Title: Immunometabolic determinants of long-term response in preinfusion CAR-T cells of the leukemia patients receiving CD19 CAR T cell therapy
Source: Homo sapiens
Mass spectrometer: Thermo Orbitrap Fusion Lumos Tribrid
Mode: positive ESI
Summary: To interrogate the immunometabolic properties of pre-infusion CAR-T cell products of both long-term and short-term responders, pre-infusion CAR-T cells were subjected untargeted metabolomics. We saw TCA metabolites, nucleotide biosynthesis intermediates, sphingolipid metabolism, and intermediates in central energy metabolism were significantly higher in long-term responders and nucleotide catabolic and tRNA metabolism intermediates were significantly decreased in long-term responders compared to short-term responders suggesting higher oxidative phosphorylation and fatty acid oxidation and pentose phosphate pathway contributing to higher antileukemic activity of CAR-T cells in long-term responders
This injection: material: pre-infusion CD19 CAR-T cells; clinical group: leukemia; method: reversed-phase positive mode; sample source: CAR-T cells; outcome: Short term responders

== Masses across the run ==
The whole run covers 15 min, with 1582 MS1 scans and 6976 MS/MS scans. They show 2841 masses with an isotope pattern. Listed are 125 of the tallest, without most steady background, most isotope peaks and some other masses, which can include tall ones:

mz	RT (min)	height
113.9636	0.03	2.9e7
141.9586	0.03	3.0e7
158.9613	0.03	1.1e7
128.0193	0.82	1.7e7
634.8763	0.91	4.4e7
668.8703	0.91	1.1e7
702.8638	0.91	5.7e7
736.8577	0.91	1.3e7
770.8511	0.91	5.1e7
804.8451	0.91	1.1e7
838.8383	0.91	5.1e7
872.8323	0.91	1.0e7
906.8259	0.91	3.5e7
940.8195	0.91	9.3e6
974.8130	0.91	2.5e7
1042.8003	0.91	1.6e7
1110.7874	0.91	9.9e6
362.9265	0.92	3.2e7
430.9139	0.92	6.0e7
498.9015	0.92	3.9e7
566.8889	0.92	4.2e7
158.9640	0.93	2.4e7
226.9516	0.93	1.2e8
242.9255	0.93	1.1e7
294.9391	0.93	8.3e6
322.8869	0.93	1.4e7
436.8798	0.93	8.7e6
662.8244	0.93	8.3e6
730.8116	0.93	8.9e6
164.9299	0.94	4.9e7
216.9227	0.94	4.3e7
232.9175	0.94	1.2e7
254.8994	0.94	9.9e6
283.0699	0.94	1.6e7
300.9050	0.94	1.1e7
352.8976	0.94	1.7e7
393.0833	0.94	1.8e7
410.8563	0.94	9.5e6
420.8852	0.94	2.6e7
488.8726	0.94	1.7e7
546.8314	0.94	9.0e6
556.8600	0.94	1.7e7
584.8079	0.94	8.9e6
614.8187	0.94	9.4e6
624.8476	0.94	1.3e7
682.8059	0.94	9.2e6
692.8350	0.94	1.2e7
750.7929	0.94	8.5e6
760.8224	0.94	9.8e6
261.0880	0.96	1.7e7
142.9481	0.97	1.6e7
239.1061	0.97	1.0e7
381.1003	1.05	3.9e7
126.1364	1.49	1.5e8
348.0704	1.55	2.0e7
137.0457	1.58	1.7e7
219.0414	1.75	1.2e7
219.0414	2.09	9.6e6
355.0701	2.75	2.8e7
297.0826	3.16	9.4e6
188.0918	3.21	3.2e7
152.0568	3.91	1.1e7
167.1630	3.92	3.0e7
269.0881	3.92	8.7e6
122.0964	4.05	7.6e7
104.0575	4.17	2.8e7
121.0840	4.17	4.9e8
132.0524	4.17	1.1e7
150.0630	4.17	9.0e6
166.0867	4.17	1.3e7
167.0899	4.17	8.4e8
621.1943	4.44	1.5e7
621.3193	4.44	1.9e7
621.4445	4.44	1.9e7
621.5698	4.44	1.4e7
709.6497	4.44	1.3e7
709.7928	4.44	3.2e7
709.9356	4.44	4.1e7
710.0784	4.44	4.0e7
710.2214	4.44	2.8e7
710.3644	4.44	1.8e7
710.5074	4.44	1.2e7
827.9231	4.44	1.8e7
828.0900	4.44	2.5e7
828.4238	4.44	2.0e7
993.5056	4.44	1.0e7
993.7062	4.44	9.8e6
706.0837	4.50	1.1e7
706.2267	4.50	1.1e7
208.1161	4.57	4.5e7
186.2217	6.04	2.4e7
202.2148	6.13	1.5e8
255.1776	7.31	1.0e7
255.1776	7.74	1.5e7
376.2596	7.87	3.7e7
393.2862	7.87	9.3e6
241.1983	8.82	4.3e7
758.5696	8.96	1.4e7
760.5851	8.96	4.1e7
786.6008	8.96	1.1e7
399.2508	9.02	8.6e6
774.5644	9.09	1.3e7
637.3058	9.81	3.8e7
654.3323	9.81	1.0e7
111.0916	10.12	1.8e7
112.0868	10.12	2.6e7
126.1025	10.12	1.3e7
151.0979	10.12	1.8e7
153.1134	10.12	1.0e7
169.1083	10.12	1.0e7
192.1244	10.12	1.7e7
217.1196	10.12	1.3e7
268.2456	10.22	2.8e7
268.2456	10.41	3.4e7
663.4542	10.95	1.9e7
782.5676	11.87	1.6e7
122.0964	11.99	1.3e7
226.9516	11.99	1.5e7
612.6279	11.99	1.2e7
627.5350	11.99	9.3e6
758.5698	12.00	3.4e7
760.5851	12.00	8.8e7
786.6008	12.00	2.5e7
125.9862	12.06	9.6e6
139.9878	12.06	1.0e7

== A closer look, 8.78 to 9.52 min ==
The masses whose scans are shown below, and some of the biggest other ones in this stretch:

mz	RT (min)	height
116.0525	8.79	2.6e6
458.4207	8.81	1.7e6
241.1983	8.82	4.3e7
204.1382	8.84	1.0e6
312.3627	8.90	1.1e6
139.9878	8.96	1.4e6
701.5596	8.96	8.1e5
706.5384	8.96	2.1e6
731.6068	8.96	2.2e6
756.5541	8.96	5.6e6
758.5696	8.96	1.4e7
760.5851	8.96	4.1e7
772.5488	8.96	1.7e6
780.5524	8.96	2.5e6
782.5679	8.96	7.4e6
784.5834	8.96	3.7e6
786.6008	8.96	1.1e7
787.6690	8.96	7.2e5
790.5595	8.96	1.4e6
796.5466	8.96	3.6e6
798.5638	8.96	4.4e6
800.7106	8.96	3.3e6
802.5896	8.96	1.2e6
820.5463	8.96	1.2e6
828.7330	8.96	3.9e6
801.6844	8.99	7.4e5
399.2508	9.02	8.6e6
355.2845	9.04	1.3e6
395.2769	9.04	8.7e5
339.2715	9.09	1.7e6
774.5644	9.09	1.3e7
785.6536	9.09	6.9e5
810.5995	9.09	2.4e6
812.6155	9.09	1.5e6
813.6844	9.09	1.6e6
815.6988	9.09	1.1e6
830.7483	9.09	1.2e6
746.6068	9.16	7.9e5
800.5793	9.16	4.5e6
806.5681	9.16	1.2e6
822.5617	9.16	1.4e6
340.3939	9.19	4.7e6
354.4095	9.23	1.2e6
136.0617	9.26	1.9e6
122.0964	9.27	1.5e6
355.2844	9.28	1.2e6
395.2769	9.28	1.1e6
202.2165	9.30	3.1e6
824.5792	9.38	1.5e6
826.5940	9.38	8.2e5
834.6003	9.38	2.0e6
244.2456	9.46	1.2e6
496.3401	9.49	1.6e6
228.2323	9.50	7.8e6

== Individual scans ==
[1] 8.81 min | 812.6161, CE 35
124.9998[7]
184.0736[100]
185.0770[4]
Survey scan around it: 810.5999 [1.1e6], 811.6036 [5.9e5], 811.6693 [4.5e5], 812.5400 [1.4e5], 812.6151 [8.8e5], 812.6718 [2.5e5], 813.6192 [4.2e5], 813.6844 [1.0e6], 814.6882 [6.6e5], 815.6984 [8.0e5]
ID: Lipid PC 38:3 (C46H86NO8P, [M+H]+); chains and positions are not fixed. Estimated probability 0.95.
Peaks: 124.9998: C2H6O4P+ | 184.0736: C5H15NO4P+

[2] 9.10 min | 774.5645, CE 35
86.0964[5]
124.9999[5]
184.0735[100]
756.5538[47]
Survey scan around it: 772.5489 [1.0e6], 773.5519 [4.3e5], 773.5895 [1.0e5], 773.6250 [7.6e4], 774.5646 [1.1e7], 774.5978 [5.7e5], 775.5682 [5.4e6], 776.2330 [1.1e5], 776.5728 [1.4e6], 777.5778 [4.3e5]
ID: Ion C42H81NO9P+, likely [M+H]+ of C42H80NO9P; structure open. Estimated probability 0.78. Likely class: Glycerophospholipids.
Peaks: 86.0964: C5H12N+ | 124.9999: C2H6O4P+ | 184.0735: C5H15NO4P+ | 756.5538: C42H79NO8P+ (H2O lost)

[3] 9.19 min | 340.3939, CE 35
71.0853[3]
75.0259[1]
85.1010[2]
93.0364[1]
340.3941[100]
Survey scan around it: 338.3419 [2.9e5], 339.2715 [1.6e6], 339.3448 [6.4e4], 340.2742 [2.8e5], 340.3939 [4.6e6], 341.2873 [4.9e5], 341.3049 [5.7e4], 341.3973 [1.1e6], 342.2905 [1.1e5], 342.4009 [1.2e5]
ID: Best ion formula, uncertain: C23H50N+. Estimated probability 0.63.
Peaks: 71.0853: C5H11+ | 85.1010: C6H13+ | 340.3941: C23H50N+ precursor

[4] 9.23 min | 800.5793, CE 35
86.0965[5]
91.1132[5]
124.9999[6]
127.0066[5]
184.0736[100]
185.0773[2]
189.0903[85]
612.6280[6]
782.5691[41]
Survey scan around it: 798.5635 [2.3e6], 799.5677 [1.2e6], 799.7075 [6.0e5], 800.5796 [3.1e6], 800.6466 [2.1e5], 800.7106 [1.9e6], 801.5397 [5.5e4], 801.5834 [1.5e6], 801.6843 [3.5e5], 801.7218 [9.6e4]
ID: Ion C44H83NO9P+, likely [M+H]+ of C44H82NO9P; structure open. Estimated probability 0.81.
Peaks: 86.0965: C5H12N+ | 124.9999: C2H6O4P+ | 184.0736: C5H15NO4P+ | 189.0903: C12H13O2+ | 782.5691: C44H81NO8P+ (H2O lost)

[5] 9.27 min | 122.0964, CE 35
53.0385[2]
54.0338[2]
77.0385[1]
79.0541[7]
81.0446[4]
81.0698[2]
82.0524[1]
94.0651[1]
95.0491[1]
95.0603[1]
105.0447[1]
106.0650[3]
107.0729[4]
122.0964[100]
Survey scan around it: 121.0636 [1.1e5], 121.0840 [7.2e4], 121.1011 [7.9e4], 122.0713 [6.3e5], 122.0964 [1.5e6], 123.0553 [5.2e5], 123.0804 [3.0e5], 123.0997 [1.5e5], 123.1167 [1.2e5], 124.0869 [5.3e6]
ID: Ion C8H12N+, likely [M+H]+ of C8H11N; structure open. Estimated probability 1.00.
Peaks: 53.0385: C4H5+ (C4H7N lost) | 54.0338: C3H4N+ (C5H8 lost) | 77.0385: C6H5+ (C2H7N lost) | 79.0541: C6H7+ (C2H5N lost) | 81.0698: C6H9+ (C2H3N lost) | 94.0651: C6H8N+ (C2H4 lost) | 106.0650: C7H8N+ (CH4 lost) | 107.0729: C7H9N+• | 122.0964: C8H12N+ precursor
Possible structures for C8H11N [M+H]+ (probability): 2,4,6-Trimethylpyridine, Cc1cc(C)nc(C)c1 46% | 2,3,6-trimethylpyridine, Cc1ccc(C)c(C)n1 6% | none of these 48%

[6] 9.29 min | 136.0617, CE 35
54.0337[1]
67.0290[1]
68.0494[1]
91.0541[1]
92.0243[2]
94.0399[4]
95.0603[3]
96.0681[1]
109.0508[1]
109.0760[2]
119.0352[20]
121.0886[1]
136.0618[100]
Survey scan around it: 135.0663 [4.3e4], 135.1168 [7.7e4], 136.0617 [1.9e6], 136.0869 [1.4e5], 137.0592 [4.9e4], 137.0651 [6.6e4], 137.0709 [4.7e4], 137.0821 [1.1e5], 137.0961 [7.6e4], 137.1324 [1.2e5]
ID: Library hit: Adenine; C5H5N5; [M+H]+; c12nc[nH]c1ncnc2N.
Peaks: 67.0290: C3H3N2+ (C2H3N3 lost) | 92.0243: C4H2N3+ (CH4N2 lost) | 94.0399: C4H4N3+ (CH2N2 lost) | 109.0508: C4H5N4+ (HCN lost) | 119.0352: C5H3N4+ (NH3 lost) | 136.0618: C5H6N5+ precursor

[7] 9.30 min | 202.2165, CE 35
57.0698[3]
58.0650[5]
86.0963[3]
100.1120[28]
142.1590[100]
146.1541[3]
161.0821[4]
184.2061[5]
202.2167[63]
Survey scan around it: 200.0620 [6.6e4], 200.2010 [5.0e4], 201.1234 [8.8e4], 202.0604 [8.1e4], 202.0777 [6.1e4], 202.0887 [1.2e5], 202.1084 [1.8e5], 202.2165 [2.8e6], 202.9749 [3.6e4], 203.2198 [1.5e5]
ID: Ion C12H28NO+, likely [M+H]+ of C12H27NO; structure open. Estimated probability 0.96.
Peaks: 58.0650: C3H8N+ | 100.1120: C6H14N+ | 142.1590: C9H20N+ (C3H8O lost) | 184.2061: C12H26N+ (H2O lost) | 202.2167: C12H28NO+ precursor
Possible structures for C12H27NO [M+H]+ (probability): 4-(dibutylamino)butan-2-ol, CCCCN(CCCC)CCC(C)O (in silico) 17% | none of these 83%

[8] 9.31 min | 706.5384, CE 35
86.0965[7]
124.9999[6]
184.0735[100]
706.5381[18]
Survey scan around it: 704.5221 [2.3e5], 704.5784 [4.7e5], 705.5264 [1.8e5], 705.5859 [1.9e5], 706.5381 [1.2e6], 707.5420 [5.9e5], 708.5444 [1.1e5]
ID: Ion C38H77NO8P+, likely [M+H]+ of C38H76NO8P; structure open. Estimated probability 0.96.
Peaks: 86.0965: C5H12N+ | 124.9999: C2H6O4P+ | 184.0735: C5H15NO4P+ | 706.5381: C38H77NO8P+ precursor

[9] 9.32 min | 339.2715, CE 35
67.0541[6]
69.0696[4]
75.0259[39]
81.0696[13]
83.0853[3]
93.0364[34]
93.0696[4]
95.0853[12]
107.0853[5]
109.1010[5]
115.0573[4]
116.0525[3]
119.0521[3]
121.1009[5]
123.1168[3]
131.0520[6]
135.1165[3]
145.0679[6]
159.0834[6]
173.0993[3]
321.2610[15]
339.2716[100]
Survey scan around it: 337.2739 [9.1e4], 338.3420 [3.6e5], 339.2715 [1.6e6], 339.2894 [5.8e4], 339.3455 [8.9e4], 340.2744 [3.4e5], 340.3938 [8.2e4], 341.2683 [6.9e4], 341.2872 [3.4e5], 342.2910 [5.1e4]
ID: Level 4: C21H39OS+.
Peaks: 67.0541: C5H7+ | 69.0696: C5H9+ | 75.0259: C3H7S+ | 81.0696: C6H9+ | 83.0853: C6H11+ | 93.0364: C3H9OS+ | 93.0696: C7H9+ | 95.0853: C7H11+ | 107.0853: C8H11+ | 109.1010: C8H13+ | 115.0573: C6H11S+ | 119.0521: C5H11OS+ | 121.1009: C9H13+ | 123.1168: C9H15+ | 131.0520: C6H11OS+ | 135.1165: C10H15+ | 145.0679: C7H13OS+ | 159.0834: C8H15OS+ | 173.0993: C9H17OS+ | 321.2610: C21H37S+ (H2O lost) | 339.2716: C21H39OS+ precursor

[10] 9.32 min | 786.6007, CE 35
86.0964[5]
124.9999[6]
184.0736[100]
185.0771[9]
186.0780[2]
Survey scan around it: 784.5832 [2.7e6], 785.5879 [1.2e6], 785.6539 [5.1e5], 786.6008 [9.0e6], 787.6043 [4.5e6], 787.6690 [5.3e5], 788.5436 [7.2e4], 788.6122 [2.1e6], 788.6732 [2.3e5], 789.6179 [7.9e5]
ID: PC 36:2, C44H84NO8P, [M+H]+; phosphatidylcholine by its class-specific fragments.
Peaks: 86.0964: C5H12N+ | 124.9999: C2H6O4P+ | 184.0736: C5H15NO4P+

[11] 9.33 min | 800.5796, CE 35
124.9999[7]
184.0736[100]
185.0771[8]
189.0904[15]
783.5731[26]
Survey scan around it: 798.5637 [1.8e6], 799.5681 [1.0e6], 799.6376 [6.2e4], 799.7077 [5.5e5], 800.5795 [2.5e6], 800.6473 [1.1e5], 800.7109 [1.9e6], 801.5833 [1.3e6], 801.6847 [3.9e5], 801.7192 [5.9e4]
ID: Lipid PC 36:3;O (C44H82NO9P, [M+H]+); chains and positions are not fixed. Estimated probability 0.94.
Peaks: 124.9999: C2H6O4P+ | 184.0736: C5H15NO4P+ | 189.0904: C12H13O2+

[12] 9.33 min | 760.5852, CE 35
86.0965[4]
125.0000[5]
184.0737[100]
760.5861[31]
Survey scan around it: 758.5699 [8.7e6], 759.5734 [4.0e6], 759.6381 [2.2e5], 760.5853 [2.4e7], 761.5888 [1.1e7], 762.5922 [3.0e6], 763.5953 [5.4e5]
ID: Ion C42H83NO8P+, likely [M+H]+ of C42H82NO8P; structure open. Estimated probability 0.94.
Peaks: 86.0965: C5H12N+ | 125.0000: C2H6O4P+ | 184.0737: C5H15NO4P+ | 760.5861: C42H83NO8P+ precursor

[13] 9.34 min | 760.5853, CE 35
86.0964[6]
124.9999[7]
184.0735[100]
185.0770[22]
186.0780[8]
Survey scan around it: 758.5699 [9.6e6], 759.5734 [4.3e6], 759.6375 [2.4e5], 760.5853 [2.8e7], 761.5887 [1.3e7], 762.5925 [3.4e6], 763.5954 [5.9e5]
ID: phosphatidylcholine; PC 34:1; C42H82NO8P; [M+H]+. Sum composition; the individual chains are not resolved.
Peaks: 86.0964: C5H12N+ | 124.9999: C2H6O4P+ | 184.0735: C5H15NO4P+

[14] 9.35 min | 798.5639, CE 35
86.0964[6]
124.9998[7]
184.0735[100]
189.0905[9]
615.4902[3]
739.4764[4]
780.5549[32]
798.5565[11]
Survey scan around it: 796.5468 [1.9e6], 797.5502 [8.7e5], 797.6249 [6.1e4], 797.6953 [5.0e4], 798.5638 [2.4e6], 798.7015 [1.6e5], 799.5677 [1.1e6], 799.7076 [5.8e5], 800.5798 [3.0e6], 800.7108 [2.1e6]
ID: Lipid PC 36:4;O (C44H80NO9P, [M+H]+); chains and positions are not fixed. Estimated probability 0.92.
Peaks: 86.0964: C5H12N+ | 124.9998: C2H6O4P+ | 184.0735: C5H15NO4P+ | 189.0905: C12H13O2+ | 780.5549: C44H79NO8P+ (H2O lost) | 798.5565: C44H81NO9P+ precursor

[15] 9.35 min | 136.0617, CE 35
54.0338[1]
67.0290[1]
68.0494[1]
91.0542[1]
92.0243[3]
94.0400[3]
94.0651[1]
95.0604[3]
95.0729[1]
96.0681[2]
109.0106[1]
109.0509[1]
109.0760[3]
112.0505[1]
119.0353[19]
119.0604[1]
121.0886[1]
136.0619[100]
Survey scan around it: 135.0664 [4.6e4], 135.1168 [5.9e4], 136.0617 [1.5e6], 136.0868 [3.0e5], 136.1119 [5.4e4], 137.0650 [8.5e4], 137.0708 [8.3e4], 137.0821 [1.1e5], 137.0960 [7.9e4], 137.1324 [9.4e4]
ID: The ion is C5H6N5+. Estimated probability 1.00. Likely class: Imidazopyrimidines.
Peaks: 54.0338: C3H4N+ (C2H2N4 lost) | 67.0290: C3H3N2+ (C2H3N3 lost) | 92.0243: C4H2N3+ (CH4N2 lost) | 94.0400: C4H4N3+ (CH2N2 lost) | 109.0509: C4H5N4+ (HCN lost) | 119.0353: C5H3N4+ (NH3 lost) | 136.0619: C5H6N5+ precursor

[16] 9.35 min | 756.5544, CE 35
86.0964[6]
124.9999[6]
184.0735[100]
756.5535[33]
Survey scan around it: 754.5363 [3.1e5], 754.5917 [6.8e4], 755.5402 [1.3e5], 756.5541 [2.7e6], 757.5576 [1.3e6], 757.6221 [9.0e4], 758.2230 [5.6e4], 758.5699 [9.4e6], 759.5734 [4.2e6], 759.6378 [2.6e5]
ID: Ion C42H79NO8P+, likely [M+H]+ of C42H78NO8P; structure open. Estimated probability 0.95.
Peaks: 86.0964: C5H12N+ | 124.9999: C2H6O4P+ | 184.0735: C5H15NO4P+ | 756.5535: C42H79NO8P+ precursor

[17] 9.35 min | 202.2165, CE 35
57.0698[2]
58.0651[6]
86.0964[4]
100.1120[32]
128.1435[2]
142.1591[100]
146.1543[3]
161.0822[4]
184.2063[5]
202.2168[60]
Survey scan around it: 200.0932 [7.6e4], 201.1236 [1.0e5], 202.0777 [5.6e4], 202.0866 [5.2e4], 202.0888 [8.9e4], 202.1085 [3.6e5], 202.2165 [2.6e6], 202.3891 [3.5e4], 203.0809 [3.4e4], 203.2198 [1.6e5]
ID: Ion C12H28NO+, likely [M+H]+ of C12H27NO; structure open. Estimated probability 0.97.
Peaks: 58.0651: C3H8N+ | 100.1120: C6H14N+ | 142.1591: C9H20N+ (C3H8O lost) | 184.2063: C12H26N+ (H2O lost) | 202.2168: C12H28NO+ precursor
Possible structures for C12H27NO [M+H]+ (probability): 4-(dibutylamino)butan-2-ol, CCCCN(CCCC)CCC(C)O (in silico) 17% | none of these 83%

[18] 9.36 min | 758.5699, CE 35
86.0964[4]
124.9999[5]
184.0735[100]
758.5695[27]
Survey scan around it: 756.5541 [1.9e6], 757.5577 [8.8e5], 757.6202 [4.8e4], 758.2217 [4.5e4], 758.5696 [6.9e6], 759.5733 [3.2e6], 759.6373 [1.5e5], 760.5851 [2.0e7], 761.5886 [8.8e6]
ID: Lipid PC 34:2 (C42H80NO8P, [M+H]+); chains and positions are not fixed. Estimated probability 0.99.
Peaks: 86.0964: C5H12N+ | 124.9999: C2H6O4P+ | 184.0735: C5H15NO4P+ | 758.5695: C42H81NO8P+ precursor

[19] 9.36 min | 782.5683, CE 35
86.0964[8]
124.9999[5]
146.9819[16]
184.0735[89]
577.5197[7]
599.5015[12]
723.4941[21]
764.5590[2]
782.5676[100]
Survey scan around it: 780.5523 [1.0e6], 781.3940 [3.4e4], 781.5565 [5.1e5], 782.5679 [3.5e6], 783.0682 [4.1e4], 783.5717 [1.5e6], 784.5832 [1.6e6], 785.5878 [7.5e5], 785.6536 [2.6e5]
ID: Elutes with scan 13, and together they fit one molecule, C42H82NO8P, as [M+H]+ there and [M+Na]+ here. So this ion is probably C42H82NNaO8P+.
Peaks: 86.0964: C5H12N+ | 146.9819: C2H5NaO4P+ | 577.5197: C37H69O4+ | 723.4941: C39H73NaO8P+ (C3H9N lost) | 782.5676: C42H82NNaO8P+ precursor

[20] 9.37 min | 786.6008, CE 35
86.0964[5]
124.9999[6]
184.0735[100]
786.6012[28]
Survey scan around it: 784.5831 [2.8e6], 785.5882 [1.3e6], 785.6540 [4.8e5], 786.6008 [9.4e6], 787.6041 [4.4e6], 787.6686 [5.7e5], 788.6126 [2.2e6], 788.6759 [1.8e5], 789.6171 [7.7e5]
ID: The ion is C44H85NO8P+. Estimated probability 1.00.
Peaks: 86.0964: C5H12N+ | 124.9999: C2H6O4P+ | 184.0735: C5H15NO4P+ | 786.6012: C44H85NO8P+ precursor

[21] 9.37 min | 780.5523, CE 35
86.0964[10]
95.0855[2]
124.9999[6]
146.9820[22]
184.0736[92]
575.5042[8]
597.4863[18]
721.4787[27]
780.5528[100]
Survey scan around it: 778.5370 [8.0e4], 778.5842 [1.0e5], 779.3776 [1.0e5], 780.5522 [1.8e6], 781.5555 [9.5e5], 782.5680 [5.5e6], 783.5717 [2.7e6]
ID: Appears at about the same time as scan 14, whose fragments include this mass, so it may be a piece broken off in the ion source. Going by this scan only: The ion is C42H80NNaO8P+. Estimated probability 0.99.
Peaks: 86.0964: C5H12N+ | 146.9820: C2H5NaO4P+ | 575.5042: C37H67O4+ | 721.4787: C39H71NaO8P+ (C3H9N lost) | 780.5528: C42H80NNaO8P+ precursor

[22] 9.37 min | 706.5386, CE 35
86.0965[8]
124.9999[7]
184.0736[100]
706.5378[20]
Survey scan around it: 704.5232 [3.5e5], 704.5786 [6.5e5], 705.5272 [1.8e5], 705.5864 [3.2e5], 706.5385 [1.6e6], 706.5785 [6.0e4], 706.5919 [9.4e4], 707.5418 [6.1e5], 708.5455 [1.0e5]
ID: Ion C38H77NO8P+, likely [M+H]+ of C38H76NO8P; structure open. Estimated probability 0.97.
Peaks: 86.0965: C5H12N+ | 124.9999: C2H6O4P+ | 184.0736: C5H15NO4P+ | 706.5378: C38H77NO8P+ precursor

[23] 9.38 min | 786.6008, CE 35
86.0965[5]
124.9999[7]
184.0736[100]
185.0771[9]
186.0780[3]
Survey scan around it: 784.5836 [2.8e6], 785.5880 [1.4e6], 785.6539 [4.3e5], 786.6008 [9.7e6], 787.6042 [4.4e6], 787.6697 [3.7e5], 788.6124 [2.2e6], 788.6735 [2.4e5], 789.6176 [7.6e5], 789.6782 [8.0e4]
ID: [M+H]+ of PC 36:2, C44H84NO8P (rule-based lipid annotation). Sum composition; the individual chains are not resolved.
Peaks: 86.0965: C5H12N+ | 124.9999: C2H6O4P+ | 184.0736: C5H15NO4P+

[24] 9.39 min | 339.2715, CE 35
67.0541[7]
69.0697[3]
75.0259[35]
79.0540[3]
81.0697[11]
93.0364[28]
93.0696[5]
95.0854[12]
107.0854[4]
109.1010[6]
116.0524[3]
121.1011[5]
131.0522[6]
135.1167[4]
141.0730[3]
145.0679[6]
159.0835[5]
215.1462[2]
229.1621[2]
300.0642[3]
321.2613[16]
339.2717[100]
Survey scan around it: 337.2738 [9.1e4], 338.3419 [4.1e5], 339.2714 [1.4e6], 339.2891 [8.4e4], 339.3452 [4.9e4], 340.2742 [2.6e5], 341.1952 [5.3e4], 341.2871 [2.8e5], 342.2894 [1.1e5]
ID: Formula only (level 4): ion C21H39OS+; adduct uncertain.
Peaks: 67.0541: C5H7+ | 69.0697: C5H9+ | 75.0259: C3H7S+ | 79.0540: C6H7+ | 81.0697: C6H9+ | 93.0364: C3H9OS+ | 93.0696: C7H9+ | 95.0854: C7H11+ | 107.0854: C8H11+ | 109.1010: C8H13+ | 121.1011: C9H13+ | 131.0522: C6H11OS+ | 135.1167: C10H15+ | 141.0730: C8H13S+ | 145.0679: C7H13OS+ | 159.0835: C8H15OS+ | 215.1462: C12H23OS+ | 229.1621: C13H25OS+ | 321.2613: C21H37S+ (H2O lost) | 339.2717: C21H39OS+ precursor

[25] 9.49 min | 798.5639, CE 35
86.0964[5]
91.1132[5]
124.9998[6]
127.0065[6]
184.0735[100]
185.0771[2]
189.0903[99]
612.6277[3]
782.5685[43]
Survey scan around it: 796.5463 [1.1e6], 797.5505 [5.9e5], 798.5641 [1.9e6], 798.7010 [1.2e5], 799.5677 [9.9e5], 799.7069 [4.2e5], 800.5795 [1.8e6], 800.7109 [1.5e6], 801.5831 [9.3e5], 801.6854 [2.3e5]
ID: Ion C44H81NO9P+, likely [M+H]+ of C44H80NO9P; structure open. Estimated probability 0.72.
Peaks: 86.0964: C5H12N+ | 124.9998: C2H6O4P+ | 184.0735: C5H15NO4P+ | 189.0903: C12H13O2+

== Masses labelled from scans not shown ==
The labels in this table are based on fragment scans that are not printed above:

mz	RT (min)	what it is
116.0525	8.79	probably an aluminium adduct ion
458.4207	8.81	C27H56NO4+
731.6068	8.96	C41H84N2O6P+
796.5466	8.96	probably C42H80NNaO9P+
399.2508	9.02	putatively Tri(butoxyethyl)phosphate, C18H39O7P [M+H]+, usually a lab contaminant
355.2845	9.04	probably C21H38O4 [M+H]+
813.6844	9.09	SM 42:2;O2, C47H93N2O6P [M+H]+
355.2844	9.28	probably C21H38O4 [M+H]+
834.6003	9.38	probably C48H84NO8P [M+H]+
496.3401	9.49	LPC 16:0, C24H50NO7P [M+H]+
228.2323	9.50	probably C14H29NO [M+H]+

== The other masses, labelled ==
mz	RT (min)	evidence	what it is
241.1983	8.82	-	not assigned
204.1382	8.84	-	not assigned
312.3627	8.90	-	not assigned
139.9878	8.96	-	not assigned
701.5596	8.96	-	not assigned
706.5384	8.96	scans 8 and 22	probably C38H76NO8P [M+H]+
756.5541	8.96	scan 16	probably C42H78NO8P [M+H]+
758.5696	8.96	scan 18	PC 34:2, C42H80NO8P [M+H]+
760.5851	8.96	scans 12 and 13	PC 34:1, C42H82NO8P [M+H]+
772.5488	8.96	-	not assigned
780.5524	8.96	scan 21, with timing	probably [M+Na]+ of the molecule that gives 758.5696 (PC 34:2)
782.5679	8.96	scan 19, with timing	probably [M+Na]+ of the molecule that gives 760.5851 (PC 34:1)
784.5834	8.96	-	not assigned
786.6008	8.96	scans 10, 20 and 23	PC 36:2, C44H84NO8P [M+H]+
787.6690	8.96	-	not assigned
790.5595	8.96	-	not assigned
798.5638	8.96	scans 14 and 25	PC 36:4;O, C44H80NO9P [M+H]+
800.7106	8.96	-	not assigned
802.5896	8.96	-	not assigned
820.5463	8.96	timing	probably [M+Na]+ of the molecule that gives 798.5638 (PC 36:4;O)
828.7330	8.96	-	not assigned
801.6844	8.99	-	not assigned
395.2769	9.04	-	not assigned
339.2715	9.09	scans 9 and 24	C21H39OS+
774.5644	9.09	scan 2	probably C42H80NO9P [M+H]+
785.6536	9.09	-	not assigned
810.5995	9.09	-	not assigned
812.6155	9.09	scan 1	PC 38:3, C46H86NO8P [M+H]+
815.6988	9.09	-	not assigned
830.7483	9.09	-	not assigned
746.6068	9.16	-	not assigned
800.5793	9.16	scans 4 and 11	PC 36:3;O, C44H82NO9P [M+H]+
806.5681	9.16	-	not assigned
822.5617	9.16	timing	probably [M+Na]+ of the molecule that gives 800.5793 (PC 36:3;O)
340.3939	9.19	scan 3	tentatively C23H50N+
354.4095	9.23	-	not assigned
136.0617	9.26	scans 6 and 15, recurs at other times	putatively Adenine, C5H5N5 [M+H]+ (perhaps background, or a peak's tail)
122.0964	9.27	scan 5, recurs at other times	probably C8H11N [M+H]+ (perhaps background, or a peak's tail)
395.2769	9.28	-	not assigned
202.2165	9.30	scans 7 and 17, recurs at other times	probably C12H27NO [M+H]+ (perhaps background, or a peak's tail)
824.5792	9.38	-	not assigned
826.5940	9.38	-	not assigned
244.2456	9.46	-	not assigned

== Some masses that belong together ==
- At 8.96 min, 2 masses probably come from one molecule, PC 34:1 (C42H82NO8P): 760.5851 [M+H]+ and 782.5679 [M+Na]+.
- At 8.96 min, 2 masses probably come from one molecule, PC 34:2 (C42H80NO8P): 758.5696 [M+H]+ and 780.5524 [M+Na]+.
- At 8.96 min, 2 masses probably come from one molecule, PC 36:4;O (C44H80NO9P): 798.5638 [M+H]+ and 820.5463 [M+Na]+.
- At 9.16 min, 2 masses probably come from one molecule, PC 36:3;O (C44H82NO9P): 800.5793 [M+H]+ and 822.5617 [M+Na]+.